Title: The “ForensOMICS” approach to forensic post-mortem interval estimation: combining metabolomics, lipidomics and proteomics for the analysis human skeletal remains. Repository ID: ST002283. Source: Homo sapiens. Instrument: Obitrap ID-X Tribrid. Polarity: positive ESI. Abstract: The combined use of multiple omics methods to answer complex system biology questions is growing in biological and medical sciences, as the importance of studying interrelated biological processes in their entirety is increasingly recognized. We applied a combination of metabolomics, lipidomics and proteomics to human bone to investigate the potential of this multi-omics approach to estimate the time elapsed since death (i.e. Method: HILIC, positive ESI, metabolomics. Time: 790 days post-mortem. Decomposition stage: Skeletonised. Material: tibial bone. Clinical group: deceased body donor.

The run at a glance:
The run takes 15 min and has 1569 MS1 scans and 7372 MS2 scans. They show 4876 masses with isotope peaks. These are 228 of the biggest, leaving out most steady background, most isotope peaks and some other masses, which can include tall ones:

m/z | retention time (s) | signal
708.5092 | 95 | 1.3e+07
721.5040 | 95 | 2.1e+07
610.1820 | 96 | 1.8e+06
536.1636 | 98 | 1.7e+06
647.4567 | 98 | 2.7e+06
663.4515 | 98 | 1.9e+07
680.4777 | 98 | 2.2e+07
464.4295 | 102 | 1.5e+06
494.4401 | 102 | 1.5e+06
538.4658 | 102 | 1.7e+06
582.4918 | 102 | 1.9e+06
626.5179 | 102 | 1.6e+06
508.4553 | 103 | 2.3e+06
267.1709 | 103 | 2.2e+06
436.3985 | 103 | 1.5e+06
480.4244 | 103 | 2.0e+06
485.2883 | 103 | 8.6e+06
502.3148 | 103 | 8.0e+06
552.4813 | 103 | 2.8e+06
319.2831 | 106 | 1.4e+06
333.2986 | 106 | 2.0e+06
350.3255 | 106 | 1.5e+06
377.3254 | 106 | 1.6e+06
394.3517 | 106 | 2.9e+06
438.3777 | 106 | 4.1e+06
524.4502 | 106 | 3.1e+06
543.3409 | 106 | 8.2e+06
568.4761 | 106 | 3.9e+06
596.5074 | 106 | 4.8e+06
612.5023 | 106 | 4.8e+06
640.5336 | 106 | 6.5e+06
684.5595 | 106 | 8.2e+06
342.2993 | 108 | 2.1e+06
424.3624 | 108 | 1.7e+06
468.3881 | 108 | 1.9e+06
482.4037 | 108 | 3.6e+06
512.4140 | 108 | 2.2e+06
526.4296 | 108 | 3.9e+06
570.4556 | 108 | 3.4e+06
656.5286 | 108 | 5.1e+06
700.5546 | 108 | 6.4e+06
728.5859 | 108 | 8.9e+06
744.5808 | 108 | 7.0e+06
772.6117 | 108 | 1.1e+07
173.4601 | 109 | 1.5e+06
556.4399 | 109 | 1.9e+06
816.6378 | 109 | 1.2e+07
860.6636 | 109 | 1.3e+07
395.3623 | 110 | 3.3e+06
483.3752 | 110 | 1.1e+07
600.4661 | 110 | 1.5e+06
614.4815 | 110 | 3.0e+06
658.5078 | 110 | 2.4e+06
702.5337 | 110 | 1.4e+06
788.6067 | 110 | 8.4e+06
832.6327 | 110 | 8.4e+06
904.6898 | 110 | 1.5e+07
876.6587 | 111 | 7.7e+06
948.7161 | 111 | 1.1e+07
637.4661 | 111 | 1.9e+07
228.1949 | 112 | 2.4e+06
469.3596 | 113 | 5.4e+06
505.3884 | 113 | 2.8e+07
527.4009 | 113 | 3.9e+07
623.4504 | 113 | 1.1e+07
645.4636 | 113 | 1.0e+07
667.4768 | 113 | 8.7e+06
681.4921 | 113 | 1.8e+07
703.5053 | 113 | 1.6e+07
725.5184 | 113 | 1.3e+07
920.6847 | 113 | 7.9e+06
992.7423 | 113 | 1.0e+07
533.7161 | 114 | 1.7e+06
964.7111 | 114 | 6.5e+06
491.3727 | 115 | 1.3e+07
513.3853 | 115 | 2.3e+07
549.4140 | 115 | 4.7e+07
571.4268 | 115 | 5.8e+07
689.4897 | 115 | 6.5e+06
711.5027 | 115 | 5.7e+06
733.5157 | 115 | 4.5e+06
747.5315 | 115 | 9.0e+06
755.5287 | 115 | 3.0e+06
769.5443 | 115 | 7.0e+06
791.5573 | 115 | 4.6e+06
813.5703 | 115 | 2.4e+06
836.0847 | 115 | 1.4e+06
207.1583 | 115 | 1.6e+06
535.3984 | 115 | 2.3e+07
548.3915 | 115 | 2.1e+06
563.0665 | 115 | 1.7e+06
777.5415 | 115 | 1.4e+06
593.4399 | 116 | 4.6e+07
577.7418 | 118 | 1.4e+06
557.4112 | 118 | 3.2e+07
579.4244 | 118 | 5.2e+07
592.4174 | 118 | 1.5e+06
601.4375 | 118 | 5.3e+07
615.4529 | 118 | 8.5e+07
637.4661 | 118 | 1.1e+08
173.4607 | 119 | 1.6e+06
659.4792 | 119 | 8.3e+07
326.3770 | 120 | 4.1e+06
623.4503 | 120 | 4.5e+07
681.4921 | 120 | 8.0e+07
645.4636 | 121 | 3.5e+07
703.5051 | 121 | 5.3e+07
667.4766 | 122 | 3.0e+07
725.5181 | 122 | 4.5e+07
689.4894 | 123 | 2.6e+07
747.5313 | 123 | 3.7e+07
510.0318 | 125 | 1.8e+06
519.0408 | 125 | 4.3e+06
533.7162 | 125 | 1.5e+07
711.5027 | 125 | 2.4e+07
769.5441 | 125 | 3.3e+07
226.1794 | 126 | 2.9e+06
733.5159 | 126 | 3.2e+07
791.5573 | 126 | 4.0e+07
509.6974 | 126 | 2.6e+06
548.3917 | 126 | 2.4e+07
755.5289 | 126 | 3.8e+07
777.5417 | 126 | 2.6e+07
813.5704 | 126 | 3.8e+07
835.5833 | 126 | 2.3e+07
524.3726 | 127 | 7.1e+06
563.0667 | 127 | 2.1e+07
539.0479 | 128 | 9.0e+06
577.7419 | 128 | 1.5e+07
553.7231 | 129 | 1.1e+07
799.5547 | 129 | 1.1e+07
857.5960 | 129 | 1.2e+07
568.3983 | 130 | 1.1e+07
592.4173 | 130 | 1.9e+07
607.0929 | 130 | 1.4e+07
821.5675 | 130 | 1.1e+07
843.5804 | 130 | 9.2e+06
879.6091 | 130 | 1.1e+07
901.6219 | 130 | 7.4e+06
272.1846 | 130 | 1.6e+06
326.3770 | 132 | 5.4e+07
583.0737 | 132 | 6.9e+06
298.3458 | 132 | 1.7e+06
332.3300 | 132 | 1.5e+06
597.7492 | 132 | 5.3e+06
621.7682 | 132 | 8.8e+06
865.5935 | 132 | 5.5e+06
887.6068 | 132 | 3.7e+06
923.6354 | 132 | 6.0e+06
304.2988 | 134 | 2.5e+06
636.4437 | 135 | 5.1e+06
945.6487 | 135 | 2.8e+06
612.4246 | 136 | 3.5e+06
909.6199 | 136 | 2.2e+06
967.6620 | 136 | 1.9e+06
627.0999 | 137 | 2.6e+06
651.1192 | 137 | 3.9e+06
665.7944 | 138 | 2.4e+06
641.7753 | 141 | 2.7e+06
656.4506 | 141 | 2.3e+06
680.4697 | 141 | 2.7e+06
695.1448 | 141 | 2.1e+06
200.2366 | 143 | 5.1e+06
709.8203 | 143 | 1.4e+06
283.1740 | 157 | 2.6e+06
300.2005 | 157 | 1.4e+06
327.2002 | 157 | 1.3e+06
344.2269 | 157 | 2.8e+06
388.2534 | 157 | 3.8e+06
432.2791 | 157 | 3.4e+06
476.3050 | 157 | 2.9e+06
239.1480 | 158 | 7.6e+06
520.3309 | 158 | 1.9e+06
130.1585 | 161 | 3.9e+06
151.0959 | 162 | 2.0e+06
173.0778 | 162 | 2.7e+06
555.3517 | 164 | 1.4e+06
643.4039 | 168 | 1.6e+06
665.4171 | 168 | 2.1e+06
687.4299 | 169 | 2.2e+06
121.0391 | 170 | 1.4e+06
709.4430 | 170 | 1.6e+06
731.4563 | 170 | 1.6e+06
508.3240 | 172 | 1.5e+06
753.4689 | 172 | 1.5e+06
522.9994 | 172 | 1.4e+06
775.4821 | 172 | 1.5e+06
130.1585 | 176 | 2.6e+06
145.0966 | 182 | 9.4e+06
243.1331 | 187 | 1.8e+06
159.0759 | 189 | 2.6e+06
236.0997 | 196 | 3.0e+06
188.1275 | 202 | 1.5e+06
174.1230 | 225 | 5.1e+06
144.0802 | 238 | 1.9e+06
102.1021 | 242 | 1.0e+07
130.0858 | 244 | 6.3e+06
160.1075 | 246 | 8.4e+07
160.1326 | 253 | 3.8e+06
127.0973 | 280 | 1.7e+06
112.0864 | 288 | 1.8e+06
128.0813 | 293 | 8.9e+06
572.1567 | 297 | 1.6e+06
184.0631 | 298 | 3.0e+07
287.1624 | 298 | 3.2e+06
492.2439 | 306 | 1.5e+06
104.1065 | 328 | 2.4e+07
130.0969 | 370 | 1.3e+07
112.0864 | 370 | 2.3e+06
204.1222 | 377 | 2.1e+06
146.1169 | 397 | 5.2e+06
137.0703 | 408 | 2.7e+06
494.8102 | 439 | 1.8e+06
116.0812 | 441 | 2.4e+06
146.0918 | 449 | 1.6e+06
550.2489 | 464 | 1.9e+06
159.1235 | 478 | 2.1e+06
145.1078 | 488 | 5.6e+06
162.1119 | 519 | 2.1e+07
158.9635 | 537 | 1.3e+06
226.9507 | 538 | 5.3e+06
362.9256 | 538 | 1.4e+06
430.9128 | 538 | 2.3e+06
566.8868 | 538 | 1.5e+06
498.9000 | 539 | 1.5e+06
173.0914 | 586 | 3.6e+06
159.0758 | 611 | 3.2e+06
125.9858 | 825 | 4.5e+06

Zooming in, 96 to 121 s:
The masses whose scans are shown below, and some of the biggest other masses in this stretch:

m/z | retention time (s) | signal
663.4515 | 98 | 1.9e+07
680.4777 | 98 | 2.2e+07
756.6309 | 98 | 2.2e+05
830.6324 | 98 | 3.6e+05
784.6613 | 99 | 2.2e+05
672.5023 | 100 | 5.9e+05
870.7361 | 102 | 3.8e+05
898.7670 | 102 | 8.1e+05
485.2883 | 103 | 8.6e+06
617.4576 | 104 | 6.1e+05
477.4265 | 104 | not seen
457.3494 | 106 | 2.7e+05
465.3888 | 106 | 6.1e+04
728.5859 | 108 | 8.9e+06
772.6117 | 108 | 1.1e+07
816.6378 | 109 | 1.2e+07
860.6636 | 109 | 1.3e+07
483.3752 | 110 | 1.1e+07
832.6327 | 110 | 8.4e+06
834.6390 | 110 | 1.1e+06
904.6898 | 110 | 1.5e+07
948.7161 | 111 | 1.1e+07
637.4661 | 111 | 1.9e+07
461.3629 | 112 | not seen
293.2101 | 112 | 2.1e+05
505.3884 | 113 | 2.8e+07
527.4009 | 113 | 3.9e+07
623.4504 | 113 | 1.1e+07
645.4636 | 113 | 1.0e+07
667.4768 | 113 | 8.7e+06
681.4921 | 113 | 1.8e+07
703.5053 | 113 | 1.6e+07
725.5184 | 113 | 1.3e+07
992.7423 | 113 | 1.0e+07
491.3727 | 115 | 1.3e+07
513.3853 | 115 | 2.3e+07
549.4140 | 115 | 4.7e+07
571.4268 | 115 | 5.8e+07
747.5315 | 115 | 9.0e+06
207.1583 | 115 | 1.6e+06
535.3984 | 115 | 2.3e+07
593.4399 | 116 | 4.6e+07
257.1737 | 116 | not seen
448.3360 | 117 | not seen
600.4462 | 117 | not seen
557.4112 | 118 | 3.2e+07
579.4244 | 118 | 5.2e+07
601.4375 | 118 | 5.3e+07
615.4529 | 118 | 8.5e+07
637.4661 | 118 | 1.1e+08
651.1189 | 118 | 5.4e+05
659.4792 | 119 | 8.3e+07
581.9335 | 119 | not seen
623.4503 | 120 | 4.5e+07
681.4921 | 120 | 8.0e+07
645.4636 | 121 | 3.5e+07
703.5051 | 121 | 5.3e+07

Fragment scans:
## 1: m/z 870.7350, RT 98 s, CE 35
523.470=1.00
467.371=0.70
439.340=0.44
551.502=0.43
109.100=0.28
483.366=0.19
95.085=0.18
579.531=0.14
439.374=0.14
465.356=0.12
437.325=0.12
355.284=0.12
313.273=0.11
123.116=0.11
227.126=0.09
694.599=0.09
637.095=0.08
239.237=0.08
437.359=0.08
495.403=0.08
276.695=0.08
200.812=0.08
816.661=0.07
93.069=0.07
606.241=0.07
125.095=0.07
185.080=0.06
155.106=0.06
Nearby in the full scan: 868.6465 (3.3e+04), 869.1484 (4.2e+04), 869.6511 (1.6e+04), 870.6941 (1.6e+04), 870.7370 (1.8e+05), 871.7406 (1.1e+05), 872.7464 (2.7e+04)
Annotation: Unknown.

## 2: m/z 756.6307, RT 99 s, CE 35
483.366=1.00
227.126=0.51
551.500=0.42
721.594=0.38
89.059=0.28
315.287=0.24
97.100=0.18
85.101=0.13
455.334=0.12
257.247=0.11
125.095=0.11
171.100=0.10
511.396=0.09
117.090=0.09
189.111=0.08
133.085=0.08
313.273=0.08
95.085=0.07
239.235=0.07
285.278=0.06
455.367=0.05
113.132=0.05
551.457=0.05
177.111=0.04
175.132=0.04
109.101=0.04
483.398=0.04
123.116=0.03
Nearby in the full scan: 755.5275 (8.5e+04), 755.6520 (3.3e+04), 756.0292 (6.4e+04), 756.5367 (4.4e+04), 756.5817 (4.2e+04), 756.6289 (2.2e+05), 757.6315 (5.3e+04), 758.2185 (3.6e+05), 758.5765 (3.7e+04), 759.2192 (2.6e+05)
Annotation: Ion formula probably C44H86NO8+.
Assigned peaks:
85.101 C6H13+
95.085 C7H11+
97.100 C7H13+
113.132 C8H17+
117.090 C6H13O2+
125.095 C8H13O+
171.100 C9H15O3+
189.111 C9H17O4+
227.126 C12H19O4+
239.235 C16H31O+
257.247 C16H33O2+
285.278 C18H37O2+
313.273 C19H37O3+
315.287 C19H39O3+
455.334 C26H47O6+
483.366 C28H51O6+
511.396 C30H55O6+
551.500 C35H67O4+
721.594 C44H81O7+ (H2O + NH3 lost)

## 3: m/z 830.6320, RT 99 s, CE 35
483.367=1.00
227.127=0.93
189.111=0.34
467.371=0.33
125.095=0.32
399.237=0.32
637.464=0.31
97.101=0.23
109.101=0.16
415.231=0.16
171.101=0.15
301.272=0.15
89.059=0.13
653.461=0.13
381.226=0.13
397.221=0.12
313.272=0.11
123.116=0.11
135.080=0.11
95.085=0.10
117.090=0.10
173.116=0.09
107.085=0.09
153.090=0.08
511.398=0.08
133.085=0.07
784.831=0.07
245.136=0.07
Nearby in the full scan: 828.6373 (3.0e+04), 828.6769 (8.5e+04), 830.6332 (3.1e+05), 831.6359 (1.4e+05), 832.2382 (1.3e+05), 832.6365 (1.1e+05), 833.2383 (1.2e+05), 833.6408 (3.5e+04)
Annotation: Ion formula probably C46H88NO11+.
Assigned peaks:
95.085 C7H11+
97.101 C7H13+
107.085 C8H11+
109.101 C8H13+
117.090 C6H13O2+
123.116 C9H15+
125.095 C8H13O+
135.080 C9H11O+
153.090 C9H13O2+
171.101 C9H15O3+
173.116 C9H17O3+
189.111 C9H17O4+
227.127 C12H19O4+
245.136 C12H21O5+
301.272 C18H37O3+
313.272 C19H37O3+
381.226 C21H33O6+
397.221 C24H31NO4+•
399.237 C21H35O7+
415.231 C21H35O8+
467.371 C28H51O5+
483.367 C28H51O6+

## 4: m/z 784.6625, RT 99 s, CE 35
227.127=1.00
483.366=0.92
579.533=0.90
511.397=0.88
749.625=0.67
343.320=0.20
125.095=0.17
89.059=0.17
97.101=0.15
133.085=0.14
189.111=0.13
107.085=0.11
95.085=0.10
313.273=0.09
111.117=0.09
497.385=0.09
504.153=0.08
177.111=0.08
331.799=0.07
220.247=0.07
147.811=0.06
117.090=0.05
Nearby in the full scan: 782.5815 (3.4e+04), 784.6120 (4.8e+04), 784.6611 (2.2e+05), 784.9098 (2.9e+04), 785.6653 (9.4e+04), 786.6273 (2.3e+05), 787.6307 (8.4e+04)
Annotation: Ion formula probably C46H90NO8+.
Assigned peaks:
95.085 C7H11+
97.101 C7H13+
107.085 C8H11+
111.117 C8H15+
117.090 C6H13O2+
125.095 C8H13O+
189.111 C9H17O4+
227.127 C12H19O4+
313.273 C19H37O3+
483.366 C28H51O6+
511.397 C30H55O6+
579.533 C37H71O4+
749.625 C46H85O7+ (H2O + NH3 lost)

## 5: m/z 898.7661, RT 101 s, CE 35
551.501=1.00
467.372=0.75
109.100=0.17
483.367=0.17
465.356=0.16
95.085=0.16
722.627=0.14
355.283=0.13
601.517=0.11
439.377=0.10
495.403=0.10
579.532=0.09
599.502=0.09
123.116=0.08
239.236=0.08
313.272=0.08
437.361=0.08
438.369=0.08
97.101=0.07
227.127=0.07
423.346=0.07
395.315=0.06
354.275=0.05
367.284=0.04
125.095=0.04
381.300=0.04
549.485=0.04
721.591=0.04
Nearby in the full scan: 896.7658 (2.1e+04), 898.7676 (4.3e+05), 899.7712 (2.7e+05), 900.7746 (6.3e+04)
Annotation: No annotation.

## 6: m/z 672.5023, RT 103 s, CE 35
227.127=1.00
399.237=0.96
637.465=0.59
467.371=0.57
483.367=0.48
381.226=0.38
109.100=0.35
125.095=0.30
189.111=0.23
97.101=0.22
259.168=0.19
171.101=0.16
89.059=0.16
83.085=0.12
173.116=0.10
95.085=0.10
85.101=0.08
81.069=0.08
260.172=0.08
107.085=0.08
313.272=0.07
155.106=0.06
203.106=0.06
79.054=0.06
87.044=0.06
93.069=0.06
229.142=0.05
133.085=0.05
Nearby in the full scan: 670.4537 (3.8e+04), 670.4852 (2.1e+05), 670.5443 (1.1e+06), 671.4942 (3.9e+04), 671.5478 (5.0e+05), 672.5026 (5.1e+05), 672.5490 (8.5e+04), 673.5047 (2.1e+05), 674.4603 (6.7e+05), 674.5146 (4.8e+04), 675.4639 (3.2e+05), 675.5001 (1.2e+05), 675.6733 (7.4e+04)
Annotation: Ion formula probably C37H70NO9+.
Assigned peaks:
79.054 C6H7+
81.069 C6H9+
83.085 C6H11+
85.101 C6H13+
87.044 C4H7O2+
93.069 C7H9+
95.085 C7H11+
97.101 C7H13+
107.085 C8H11+
109.100 C8H13+
125.095 C8H13O+
155.106 C9H15O2+
171.101 C9H15O3+
173.116 C9H17O3+
189.111 C9H17O4+
203.106 C13H15O2+
227.127 C12H19O4+
229.142 C12H21O4+
259.168 C17H23O2+
313.272 C19H37O3+
399.237 C21H35O7+
467.371 C28H51O5+
483.367 C28H51O6+ (C9H19NO3 lost)
637.465 C37H65O8+ (H2O + NH3 lost)

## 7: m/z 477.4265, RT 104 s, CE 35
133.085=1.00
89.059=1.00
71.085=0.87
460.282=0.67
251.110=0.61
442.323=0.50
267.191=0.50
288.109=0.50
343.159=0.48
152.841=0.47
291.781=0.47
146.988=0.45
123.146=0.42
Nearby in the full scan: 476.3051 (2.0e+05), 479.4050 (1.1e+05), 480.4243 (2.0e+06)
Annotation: Ion formula probably C31H57O3+. This scan alone may not settle the call.

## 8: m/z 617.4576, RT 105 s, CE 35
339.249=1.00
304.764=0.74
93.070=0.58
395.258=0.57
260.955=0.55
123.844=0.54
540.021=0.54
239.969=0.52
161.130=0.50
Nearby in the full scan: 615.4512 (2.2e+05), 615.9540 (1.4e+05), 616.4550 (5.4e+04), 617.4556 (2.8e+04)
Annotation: Ion formula C32H66NaO9+; adduct and structure open. Another ion of the same compound would help confirm this. Much of the strong signal is not assigned to this ion.

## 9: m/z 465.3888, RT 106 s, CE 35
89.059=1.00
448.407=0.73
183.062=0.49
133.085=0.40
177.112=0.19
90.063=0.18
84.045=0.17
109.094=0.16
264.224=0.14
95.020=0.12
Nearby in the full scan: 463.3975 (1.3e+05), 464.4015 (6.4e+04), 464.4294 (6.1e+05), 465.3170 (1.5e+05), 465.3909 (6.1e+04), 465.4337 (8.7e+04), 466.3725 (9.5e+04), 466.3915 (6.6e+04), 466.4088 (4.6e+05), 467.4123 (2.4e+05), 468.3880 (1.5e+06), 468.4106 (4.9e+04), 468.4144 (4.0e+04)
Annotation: No confident match or formula. The spectrum may be mixed.

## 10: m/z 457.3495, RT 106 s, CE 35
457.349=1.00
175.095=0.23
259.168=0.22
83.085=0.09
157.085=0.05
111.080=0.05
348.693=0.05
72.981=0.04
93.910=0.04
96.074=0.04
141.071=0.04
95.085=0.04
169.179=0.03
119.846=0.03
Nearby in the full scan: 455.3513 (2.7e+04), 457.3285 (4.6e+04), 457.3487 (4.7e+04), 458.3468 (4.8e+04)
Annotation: Formula candidates: C26H49O6+ 0.10.

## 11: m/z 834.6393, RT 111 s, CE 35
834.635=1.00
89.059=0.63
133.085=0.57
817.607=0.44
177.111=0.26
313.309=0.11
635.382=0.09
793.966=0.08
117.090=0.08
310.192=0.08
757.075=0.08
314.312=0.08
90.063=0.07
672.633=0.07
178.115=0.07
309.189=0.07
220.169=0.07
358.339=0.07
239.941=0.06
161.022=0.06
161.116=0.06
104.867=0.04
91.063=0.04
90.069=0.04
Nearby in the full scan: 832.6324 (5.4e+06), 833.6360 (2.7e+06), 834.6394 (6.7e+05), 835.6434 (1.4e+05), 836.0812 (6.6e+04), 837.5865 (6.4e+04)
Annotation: No confident match or formula.

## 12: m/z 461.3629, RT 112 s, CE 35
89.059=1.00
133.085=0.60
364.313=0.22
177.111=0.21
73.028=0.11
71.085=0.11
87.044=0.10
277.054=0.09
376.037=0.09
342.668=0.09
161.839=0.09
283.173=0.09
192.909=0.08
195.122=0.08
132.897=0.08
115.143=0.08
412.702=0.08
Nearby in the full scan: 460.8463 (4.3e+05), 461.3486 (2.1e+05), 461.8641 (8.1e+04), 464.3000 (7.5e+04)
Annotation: No annotation.

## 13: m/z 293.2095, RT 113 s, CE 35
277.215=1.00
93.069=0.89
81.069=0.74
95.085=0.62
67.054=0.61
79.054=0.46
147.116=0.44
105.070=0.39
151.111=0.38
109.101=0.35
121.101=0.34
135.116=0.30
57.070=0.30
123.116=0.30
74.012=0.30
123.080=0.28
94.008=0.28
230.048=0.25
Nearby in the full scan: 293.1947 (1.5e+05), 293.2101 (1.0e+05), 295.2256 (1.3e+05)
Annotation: Ion formula C18H29O3+; adduct and structure open. Estimated probability 0.99. The spectrum may be mixed.
Assigned peaks:
57.070 C4H9+
67.054 C5H7+
79.054 C6H7+
81.069 C6H9+
93.069 C7H9+
95.085 C7H11+ (C11H18O3 lost)
105.070 C8H9+ (C10H20O3 lost)
109.101 C8H13+ (C10H16O3 lost)
121.101 C9H13+ (C9H16O3 lost)
123.080 C8H11O+ (C10H18O2 lost)
123.116 C9H15+ (C9H14O3 lost)
135.116 C10H15+ (C8H14O3 lost)
147.116 C11H15+ (C7H14O3 lost)
151.111 C10H15O+ (C8H14O2 lost)

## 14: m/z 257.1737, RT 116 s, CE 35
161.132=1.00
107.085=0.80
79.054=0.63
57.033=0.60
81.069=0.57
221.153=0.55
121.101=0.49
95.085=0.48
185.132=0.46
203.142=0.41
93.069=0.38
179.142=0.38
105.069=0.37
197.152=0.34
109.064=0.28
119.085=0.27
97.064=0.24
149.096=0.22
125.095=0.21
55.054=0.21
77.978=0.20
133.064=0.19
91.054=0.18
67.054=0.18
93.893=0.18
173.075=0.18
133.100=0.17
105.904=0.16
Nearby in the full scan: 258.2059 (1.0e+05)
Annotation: Ion C14H25O4+, likely [M+H]+ of C14H24O4; structure open. Estimated probability 0.82.
Assigned peaks:
55.054 C4H7+
57.033 C3H5O+
67.054 C5H7+ (C9H18O4 lost)
79.054 C6H7+ (C8H18O4 lost)
81.069 C6H9+ (C8H16O4 lost)
91.054 C7H7+
93.069 C7H9+ (C7H16O4 lost)
95.085 C7H11+ (C7H14O4 lost)
97.064 C6H9O+ (C8H16O3 lost)
105.069 C8H9+
107.085 C8H11+ (C6H14O4 lost)
109.064 C7H9O+ (C7H16O3 lost)
119.085 C9H11+
121.101 C9H13+ (C5H12O4 lost)
125.095 C8H13O+ (C6H12O3 lost)
133.064 C9H9O+
133.100 C10H13+
161.132 C12H17+
179.142 C12H19O+ (C2H6O3 lost)
185.132 C14H17+
197.152 C12H21O2+ (C2H4O2 lost)
203.142 C14H19O+ (3 H2O lost)
221.153 C14H21O2+ (2 H2O lost)

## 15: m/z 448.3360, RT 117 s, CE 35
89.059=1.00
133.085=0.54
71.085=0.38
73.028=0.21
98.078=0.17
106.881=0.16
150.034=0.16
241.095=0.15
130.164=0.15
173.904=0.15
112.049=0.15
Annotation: Unknown.

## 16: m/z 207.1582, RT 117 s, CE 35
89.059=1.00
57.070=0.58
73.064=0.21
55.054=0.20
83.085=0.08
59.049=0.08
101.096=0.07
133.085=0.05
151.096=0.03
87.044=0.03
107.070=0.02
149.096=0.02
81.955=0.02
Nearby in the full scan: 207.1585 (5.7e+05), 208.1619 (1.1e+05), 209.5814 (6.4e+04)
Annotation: Likely Triethylene glycol monobutyl ether, CCCCOCCOCCOCCO (C10H22O4, [M+H]+). Estimated probability 0.89. Likely class: Organooxygen compounds.
Assigned peaks:
55.054 C4H7+
57.070 C4H9+ (*CCCC)
59.049 C3H7O+ (C7H16O3 lost)
73.064 C4H9O+ (*OCCCC)
83.085 C6H11+
89.059 C4H9O2+ (*CCOCCO)
101.096 C6H13O+ (*CCOCCCC)
133.085 C6H13O3+ (*CCOCCOCCO)
Ranked candidates for C10H22O4 [M+H]+:
Triethylene glycol monobutyl ether, CCCCOCCOCCOCCO 89%
other 11%

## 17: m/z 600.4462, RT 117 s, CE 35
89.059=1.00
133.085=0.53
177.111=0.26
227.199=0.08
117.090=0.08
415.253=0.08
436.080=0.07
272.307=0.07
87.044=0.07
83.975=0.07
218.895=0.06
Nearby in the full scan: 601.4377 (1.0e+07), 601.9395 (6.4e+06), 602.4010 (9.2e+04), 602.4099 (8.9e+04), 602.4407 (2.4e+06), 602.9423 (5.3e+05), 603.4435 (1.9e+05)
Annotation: Formula candidates: C33H62NO8+ 0.29.

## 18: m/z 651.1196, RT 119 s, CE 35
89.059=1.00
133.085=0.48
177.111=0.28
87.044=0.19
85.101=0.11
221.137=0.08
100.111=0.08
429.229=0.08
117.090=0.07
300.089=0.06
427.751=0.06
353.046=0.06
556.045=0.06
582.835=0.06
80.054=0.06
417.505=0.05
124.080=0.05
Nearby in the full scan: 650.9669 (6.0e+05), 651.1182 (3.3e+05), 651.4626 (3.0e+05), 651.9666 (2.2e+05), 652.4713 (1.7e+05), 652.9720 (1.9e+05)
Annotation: Not annotated. The spectrum may be mixed.

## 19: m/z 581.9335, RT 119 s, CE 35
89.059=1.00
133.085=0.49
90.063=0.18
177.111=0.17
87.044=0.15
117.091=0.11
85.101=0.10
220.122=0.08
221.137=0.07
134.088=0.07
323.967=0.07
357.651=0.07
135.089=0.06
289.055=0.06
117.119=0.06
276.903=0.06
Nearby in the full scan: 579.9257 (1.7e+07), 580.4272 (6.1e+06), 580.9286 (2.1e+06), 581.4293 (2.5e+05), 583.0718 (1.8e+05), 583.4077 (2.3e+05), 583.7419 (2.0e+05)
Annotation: Not annotated.

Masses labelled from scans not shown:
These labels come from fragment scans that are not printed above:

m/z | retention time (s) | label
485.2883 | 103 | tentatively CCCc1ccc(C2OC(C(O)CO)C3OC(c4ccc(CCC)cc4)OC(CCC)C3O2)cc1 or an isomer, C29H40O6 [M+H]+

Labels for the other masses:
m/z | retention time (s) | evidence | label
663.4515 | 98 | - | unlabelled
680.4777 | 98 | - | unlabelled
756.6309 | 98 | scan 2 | tentatively C44H86NO8+
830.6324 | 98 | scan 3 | tentatively C46H88NO11+
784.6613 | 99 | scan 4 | tentatively C46H90NO8+
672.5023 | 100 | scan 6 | tentatively C37H70NO9+
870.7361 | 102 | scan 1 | unlabelled
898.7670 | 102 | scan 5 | unlabelled
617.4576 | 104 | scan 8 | probably C32H66NaO9+ (the spectrum may be mixed), in a PEG-type series, so probably a contaminant
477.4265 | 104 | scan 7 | tentatively C31H57O3+ (not in the survey scan, so doubtful)
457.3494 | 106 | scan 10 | unlabelled
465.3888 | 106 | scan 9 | unlabelled
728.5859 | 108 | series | probably an ethoxylated polymer, one of a series with steps of C2H4O
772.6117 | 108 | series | probably an ethoxylated polymer, one of a series with steps of C2H4O
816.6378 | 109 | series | probably an ethoxylated polymer, one of a series with steps of C2H4O
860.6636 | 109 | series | probably an ethoxylated polymer, one of a series with steps of C2H4O
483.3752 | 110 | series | probably an ethoxylated polymer, one of a series with steps of C2H4O
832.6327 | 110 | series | probably an ethoxylated polymer, one of a series with steps of C2H4O
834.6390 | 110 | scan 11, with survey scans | probably an isotope peak of 832.6327
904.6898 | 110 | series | probably an ethoxylated polymer, one of a series with steps of C2H4O
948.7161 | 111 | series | probably an ethoxylated polymer, one of a series with steps of C2H4O
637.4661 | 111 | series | probably an ethoxylated polymer, one of a series with steps of C2H4O
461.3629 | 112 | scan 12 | unlabelled
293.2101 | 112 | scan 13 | C18H29O3+ (the spectrum may be mixed)
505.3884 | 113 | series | probably an ethoxylated polymer, one of a series with steps of C2H4O
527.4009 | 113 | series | probably an ethoxylated polymer, one of a series with steps of C2H4O
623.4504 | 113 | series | probably an ethoxylated polymer, one of a series with steps of C2H4O
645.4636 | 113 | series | probably an ethoxylated polymer, one of a series with steps of C2H4O
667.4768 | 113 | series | probably an ethoxylated polymer, one of a series with steps of C2H4O
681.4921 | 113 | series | probably an ethoxylated polymer, one of a series with steps of C2H4O
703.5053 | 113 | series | probably an ethoxylated polymer, one of a series with steps of C2H4O
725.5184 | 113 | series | probably an ethoxylated polymer, one of a series with steps of C2H4O
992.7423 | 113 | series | probably an ethoxylated polymer, one of a series with steps of C2H4O
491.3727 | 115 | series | probably an ethoxylated polymer, one of a series with steps of C2H4O
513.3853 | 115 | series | probably an ethoxylated polymer, one of a series with steps of C2H4O
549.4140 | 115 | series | probably an ethoxylated polymer, one of a series with steps of C2H4O
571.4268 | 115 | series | probably an ethoxylated polymer, one of a series with steps of C2H4O
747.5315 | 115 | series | probably an ethoxylated polymer, one of a series with steps of C2H4O
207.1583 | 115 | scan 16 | likely Triethylene glycol monobutyl ether, C10H22O4 [M+H]+, usually a lab contaminant
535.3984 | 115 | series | probably an ethoxylated polymer, one of a series with steps of C2H4O
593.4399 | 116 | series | probably an ethoxylated polymer, one of a series with steps of C2H4O
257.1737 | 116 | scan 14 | probably C14H24O4 [M+H]+ (not in the survey scan, so doubtful)
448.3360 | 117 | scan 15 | unlabelled
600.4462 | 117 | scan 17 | unlabelled
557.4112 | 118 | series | probably an ethoxylated polymer, one of a series with steps of C2H4O
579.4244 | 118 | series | probably an ethoxylated polymer, one of a series with steps of C2H4O
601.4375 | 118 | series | probably an ethoxylated polymer, one of a series with steps of C2H4O
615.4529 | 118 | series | probably an ethoxylated polymer, one of a series with steps of C2H4O
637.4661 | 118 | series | probably an ethoxylated polymer, one of a series with steps of C2H4O
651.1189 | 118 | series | probably an ethoxylated polymer, one of a series with steps of C2H4O
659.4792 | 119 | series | probably an ethoxylated polymer, one of a series with steps of C2H4O
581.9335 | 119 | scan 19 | unlabelled
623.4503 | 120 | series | probably an ethoxylated polymer, one of a series with steps of C2H4O
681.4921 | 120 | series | probably an ethoxylated polymer, one of a series with steps of C2H4O
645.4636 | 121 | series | probably an ethoxylated polymer, one of a series with steps of C2H4O
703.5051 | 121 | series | probably an ethoxylated polymer, one of a series with steps of C2H4O